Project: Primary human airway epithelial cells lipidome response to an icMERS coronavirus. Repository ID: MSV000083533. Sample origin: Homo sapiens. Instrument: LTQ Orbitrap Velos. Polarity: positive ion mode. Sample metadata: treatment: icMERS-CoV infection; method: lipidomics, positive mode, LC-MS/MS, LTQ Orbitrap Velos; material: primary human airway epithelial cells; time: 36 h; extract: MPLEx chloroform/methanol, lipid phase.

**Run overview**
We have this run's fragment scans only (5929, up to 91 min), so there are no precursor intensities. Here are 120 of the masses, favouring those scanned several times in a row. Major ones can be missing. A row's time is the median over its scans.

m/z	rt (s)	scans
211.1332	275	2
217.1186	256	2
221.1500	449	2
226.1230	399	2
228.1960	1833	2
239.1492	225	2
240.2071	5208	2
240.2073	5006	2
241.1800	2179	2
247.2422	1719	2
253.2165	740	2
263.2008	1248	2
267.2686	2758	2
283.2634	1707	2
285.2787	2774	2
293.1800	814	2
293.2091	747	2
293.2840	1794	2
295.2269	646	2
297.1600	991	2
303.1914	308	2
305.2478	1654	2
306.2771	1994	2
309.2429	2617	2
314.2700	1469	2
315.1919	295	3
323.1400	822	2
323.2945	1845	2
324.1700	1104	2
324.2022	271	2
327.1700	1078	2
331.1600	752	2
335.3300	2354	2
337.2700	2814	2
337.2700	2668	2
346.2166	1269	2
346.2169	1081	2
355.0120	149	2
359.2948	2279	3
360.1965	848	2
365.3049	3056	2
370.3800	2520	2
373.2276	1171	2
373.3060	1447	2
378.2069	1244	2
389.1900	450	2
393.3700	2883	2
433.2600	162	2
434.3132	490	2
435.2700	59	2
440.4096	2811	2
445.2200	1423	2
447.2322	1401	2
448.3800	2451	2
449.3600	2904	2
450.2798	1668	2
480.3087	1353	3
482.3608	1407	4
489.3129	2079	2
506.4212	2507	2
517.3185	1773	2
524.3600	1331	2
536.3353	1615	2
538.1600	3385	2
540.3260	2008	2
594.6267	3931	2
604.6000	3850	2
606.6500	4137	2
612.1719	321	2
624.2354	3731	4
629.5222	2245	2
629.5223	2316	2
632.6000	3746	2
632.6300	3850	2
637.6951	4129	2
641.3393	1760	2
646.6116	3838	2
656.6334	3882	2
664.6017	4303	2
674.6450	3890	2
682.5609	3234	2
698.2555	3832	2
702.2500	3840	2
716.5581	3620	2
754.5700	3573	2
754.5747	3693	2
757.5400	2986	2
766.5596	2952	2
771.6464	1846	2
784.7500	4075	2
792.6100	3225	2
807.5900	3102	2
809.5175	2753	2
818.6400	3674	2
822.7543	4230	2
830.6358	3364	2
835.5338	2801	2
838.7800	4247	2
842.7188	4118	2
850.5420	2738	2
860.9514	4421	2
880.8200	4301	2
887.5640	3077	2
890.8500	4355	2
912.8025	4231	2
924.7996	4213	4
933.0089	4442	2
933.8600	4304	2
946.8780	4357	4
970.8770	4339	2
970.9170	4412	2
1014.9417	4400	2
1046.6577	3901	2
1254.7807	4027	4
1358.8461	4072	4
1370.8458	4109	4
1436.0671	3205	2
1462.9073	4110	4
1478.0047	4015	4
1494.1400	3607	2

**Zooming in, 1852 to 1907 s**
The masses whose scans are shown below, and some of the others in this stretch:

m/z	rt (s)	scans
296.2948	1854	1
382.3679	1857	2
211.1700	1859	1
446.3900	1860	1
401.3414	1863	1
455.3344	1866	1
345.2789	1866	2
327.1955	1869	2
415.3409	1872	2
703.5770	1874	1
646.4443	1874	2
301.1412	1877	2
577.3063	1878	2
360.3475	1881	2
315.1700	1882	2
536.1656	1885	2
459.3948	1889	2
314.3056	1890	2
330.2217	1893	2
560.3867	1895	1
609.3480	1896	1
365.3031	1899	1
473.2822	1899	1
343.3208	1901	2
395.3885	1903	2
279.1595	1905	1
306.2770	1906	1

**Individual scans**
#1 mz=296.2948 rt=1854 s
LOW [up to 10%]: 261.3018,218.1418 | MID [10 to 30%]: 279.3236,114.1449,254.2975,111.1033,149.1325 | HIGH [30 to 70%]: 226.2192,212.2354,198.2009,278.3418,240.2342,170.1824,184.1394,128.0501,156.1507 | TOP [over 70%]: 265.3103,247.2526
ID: Best ion formula, uncertain: C19H38NO+. This scan alone may not settle the call. Some main peaks are unassigned, so the spectrum may be mixed.

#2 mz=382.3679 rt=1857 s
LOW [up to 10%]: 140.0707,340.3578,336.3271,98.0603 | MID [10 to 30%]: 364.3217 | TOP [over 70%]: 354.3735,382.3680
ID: The ion is C24H48NO2+.
Assigned peaks:
- 382.3680 = C24H48NO2+ (precursor)
- 354.3735 = C23H48NO+ (CO lost)

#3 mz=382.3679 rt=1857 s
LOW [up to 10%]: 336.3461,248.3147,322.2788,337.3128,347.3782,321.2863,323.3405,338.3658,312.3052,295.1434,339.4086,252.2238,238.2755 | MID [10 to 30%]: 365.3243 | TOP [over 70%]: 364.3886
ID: Best ion formula, uncertain: C24H48NO2+.

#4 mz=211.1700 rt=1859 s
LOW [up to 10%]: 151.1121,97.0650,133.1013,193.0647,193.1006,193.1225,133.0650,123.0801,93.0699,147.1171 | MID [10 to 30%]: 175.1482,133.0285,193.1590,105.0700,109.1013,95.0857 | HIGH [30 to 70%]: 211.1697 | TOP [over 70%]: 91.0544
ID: Ion C13H23O2+, likely [M+H]+ of C13H22O2; structure open.
Assigned peaks:
- 211.1697 = C13H23O2+ (precursor)
- 193.1590 = C13H21O+ (H2O lost)
- 175.1482 = C13H19+ (2 H2O lost)
- 151.1121 = C10H15O+ (C3H8O lost)
- 147.1171 = C11H15+
- 133.1013 = C10H13+
- 123.0801 = C8H11O+ (C5H12O lost)
- 109.1013 = C8H13+ (C5H10O2 lost)
- 105.0700 = C8H9+
- 97.0650 = C6H9O+ (C7H14O lost)
- 95.0857 = C7H11+ (C6H12O2 lost)
- 93.0699 = C7H9+ (C6H14O2 lost)
- 91.0544 = C7H7+

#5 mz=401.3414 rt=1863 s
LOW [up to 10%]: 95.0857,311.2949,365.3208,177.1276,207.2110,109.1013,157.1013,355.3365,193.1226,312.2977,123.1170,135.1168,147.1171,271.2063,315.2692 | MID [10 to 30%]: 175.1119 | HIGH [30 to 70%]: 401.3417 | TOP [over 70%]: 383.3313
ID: The ion is C27H45O2+. Class: Steroids and steroid derivatives.
Assigned peaks:
- 401.3417 = C27H45O2+ (precursor)
- 383.3313 = C27H43O+ (H2O lost)
- 365.3208 = C27H41+ (2 H2O lost)
- 311.2949 = C20H39O2+ (C7H6 lost)
- 177.1276 = C12H17O+
- 175.1119 = C12H15O+
- 95.0857 = C7H11+

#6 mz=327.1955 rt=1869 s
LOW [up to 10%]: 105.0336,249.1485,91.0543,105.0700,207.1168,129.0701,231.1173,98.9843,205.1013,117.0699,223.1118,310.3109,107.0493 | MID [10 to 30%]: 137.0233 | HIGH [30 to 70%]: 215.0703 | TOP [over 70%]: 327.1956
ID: The ion is C21H27O3+. Class: Benzene and substituted derivatives.
Assigned peaks:
- 327.1956 = C21H27O3+ (precursor)
- 249.1485 = C15H21O3+ (C6H6 lost)
- 215.0703 = C13H11O3+ (C8H16 lost)
- 137.0233 = C7H5O3+ (C14H22 lost)
- 105.0336 = C7H5O+

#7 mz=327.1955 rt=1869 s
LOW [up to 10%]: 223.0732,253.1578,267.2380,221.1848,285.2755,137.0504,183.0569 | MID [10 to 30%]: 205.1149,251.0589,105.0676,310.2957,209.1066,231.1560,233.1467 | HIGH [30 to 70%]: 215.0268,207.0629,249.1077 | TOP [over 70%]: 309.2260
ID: The ion is C21H27O3+. This scan alone may not settle the call.

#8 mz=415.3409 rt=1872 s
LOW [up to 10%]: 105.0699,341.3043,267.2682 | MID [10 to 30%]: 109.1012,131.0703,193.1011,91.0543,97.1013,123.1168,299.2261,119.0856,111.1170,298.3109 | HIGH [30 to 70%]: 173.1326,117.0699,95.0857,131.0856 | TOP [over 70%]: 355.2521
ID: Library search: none. No confident formula. By mass alone: 173.1326 C13H17+, 131.0856 C10H11+, 123.1168 C9H15+, 119.0856 C9H11+, 117.0699 C9H9+, 111.1170 C8H15+, 109.1012 C8H13+, 105.0699 C8H9+, 97.1013 C7H13+, 95.0857 C7H11+, 91.0543 C7H7+. Commonly read as 91.0543 (benzyl or tropylium), though other structures fit.

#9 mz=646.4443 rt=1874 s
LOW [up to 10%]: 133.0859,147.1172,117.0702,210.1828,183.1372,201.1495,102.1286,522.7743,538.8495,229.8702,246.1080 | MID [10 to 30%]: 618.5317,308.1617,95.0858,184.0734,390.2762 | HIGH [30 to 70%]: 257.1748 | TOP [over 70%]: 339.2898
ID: Best ion formula, uncertain: C34H65NO8P+.
Assigned peaks:
- 390.2762 = C20H41NO4P+
- 339.2898 = C21H39O3+
- 308.1617 = C13H27NO5P+
- 257.1748 = C14H25O4+
- 201.1495 = C11H21O3+
- 184.0734 = C5H15NO4P+
- 183.1372 = C11H19O2+
- 147.1172 = C11H15+
- 117.0702 = C9H9+
- 102.1286 = C6H16N+
- 95.0858 = C7H11+

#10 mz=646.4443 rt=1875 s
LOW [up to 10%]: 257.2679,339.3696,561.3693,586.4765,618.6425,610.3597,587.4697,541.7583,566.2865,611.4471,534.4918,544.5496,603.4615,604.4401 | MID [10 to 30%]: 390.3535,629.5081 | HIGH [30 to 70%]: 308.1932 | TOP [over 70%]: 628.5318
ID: Best ion formula, uncertain: C34H65NO8P+. This scan alone may not settle the call. Some main peaks are unassigned, so the spectrum may be mixed.

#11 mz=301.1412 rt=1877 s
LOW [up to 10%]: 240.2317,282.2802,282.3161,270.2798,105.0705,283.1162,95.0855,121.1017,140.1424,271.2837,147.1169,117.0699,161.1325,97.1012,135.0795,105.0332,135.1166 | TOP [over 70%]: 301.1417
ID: Best ion formula, uncertain: C16H22NaO4+.

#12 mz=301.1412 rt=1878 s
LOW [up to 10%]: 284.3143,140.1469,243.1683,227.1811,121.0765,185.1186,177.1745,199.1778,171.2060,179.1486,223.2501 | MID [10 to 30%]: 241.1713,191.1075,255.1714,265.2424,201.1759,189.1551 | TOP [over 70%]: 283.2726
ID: Best ion formula, uncertain: C16H22NaO4+. This scan alone may not settle the call.

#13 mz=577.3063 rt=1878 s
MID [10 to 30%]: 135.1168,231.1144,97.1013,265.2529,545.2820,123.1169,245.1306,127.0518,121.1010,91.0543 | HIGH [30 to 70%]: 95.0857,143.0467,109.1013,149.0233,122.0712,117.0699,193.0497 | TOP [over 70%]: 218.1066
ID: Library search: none. No confident formula. Losses from the precursor: CH4O to 545.2820. By mass alone: 135.1168 C10H15+, 123.1169 C9H15+, 121.1010 C9H13+, 117.0699 C9H9+, 109.1013 C8H13+, 97.1013 C7H13+, 95.0857 C7H11+, 91.0543 C7H7+. Commonly read as 91.0543 (benzyl or tropylium), though other structures fit.

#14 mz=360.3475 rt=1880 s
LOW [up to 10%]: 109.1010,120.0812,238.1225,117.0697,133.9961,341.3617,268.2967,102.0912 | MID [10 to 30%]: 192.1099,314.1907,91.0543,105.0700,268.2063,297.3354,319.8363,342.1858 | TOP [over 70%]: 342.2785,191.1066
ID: Best ion formula, uncertain: C21H46NO3+. This spectrum alone may not be enough to confirm it.

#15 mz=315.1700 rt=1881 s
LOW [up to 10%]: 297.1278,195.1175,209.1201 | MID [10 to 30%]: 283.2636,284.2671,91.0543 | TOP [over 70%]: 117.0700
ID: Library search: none. Ranked ion formulas (unconfirmed): C18H23N2O3+, score 0.49. By mass alone: 117.0700 C9H9+, 91.0543 C7H7+.

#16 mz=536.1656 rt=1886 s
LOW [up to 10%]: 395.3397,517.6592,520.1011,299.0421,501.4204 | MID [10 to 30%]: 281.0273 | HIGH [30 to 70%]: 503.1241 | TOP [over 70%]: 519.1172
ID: Likely siloxane background ion. This scan alone may not settle the call.

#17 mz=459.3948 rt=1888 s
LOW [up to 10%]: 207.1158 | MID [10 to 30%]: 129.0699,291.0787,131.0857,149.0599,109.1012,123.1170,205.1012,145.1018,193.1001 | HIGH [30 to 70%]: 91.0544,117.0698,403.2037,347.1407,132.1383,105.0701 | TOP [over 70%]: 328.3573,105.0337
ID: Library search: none. Ranked ion formulas (unconfirmed): C29H51N2O2+, score 0.38. By mass alone: 145.1018 C11H13+, 132.1383 C7H18NO+, 131.0857 C10H11+, 129.0699 C10H9+, 123.1170 C9H15+, 117.0698 C9H9+, 109.1012 C8H13+, 105.0701 C8H9+, 91.0544 C7H7+. Commonly read as 91.0544 (benzyl or tropylium), though other structures fit.

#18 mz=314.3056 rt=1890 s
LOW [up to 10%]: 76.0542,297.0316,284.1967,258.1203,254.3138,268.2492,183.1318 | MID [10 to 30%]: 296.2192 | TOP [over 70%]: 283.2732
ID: Best ion formula, uncertain: C19H40NO2+. Some main peaks are unassigned, so the spectrum may be mixed.

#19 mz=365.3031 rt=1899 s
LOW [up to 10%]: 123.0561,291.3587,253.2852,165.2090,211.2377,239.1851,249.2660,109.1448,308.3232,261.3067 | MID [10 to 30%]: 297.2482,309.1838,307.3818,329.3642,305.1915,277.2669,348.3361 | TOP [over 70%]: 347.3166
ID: Best ion formula, uncertain: C21H42NaO3+. This ion alone may not settle the call.

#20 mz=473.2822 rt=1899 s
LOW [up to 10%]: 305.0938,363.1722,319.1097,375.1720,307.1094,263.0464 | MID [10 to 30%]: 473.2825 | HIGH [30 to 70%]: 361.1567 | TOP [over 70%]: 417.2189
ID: Ion C28H42O4P+, likely [M+H]+ of C28H41O4P; structure open.
Assigned peaks:
- 473.2825 = C28H42O4P+ (precursor)
- 417.2189 = C24H34O4P+ (C4H8 lost)
- 361.1567 = C20H26O4P+ (C8H16 lost)
- 305.0938 = C16H18O4P+ (C12H24 lost)
Ranked candidates for C28H41O4P [M+H]+:
- 0.49 CC(C)(C)c1cc2c(c(C(C)(C)C)c1)OP(=O)(O)Oc1c-2cc(C(C)(C)C)cc1C(C)(C)C
- 0.03 CCCc1cc2c(c(C(C)(C)C)c1)OP(=O)(O)Oc1c(cc(CCC)cc1C(C)(C)C)CC2
- 0.48 none of these

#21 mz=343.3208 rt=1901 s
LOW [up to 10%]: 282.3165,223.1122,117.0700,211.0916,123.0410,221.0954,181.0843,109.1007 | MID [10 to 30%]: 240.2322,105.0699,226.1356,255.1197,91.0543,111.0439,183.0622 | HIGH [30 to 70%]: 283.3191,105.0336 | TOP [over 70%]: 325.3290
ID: The ion is C21H43O3+. This scan alone may not settle the call.

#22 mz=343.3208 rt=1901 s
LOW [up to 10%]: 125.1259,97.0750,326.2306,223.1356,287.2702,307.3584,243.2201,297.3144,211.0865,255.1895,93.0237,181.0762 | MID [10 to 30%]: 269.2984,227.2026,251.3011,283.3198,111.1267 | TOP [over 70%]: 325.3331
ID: Best ion formula, uncertain: C21H43O3+. Some main peaks are unassigned, so the spectrum may be mixed.

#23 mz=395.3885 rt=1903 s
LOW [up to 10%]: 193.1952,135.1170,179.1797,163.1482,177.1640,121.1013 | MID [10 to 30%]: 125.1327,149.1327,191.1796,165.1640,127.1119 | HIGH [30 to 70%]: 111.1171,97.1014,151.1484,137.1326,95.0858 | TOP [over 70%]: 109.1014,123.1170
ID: Ion C26H51O2+, likely [M+H]+ of C26H50O2; structure open.
Assigned peaks:
- 193.1952 = C14H25+
- 191.1796 = C14H23+
- 179.1797 = C13H23+
- 177.1640 = C13H21+
- 165.1640 = C12H21+
- 163.1482 = C12H19+
- 151.1484 = C11H19+
- 149.1327 = C11H17+
- 137.1326 = C10H17+
- 135.1170 = C10H15+
- 127.1119 = C8H15O+
- 125.1327 = C9H17+
- 123.1170 = C9H15+
- 121.1013 = C9H13+
- 111.1171 = C8H15+
- 109.1014 = C8H13+
- 97.1014 = C7H13+
- 95.0858 = C7H11+

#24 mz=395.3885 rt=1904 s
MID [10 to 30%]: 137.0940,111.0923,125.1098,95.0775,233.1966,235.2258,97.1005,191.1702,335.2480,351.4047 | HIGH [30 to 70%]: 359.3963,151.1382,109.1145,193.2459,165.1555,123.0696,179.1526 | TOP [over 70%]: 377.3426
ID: The ion is C26H51O2+. This scan alone may not settle the call. Some main peaks are unassigned, so the spectrum may be mixed.

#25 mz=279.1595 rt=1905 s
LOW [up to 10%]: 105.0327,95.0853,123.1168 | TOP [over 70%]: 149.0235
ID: Ion C16H23O4+, likely [M+H]+ of C16H22O4; structure open.
Assigned peaks:
- 149.0235 = C8H5O3+ (C8H18O lost)

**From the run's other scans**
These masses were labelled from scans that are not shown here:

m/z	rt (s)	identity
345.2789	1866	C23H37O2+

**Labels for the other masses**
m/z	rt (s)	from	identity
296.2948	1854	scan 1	tentatively C19H38NO+ (the spectrum may be mixed)
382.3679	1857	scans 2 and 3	C24H48NO2+
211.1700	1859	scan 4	probably C13H22O2 [M+H]+
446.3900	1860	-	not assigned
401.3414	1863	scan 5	C27H45O2+
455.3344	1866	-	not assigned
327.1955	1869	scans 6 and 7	C21H27O3+
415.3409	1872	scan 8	not assigned
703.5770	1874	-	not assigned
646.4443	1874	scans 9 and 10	tentatively C34H65NO8P+
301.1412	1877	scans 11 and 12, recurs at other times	tentatively C16H22NaO4+ (perhaps background, or a peak's tail)
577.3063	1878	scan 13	not assigned
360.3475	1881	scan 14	tentatively C21H46NO3+
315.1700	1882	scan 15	not assigned
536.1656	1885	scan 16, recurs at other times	probably a siloxane background ion (perhaps background, or a peak's tail)
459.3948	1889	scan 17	not assigned
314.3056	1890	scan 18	tentatively C19H40NO2+ (the spectrum may be mixed)
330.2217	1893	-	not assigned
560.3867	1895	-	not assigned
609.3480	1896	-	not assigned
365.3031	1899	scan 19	tentatively C21H42NaO3+
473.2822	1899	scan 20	probably C28H41O4P [M+H]+
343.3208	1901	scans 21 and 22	probably C21H43O3+
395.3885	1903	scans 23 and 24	probably C26H50O2 [M+H]+
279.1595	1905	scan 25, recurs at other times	probably C16H22O4 [M+H]+ (perhaps background, or a peak's tail)
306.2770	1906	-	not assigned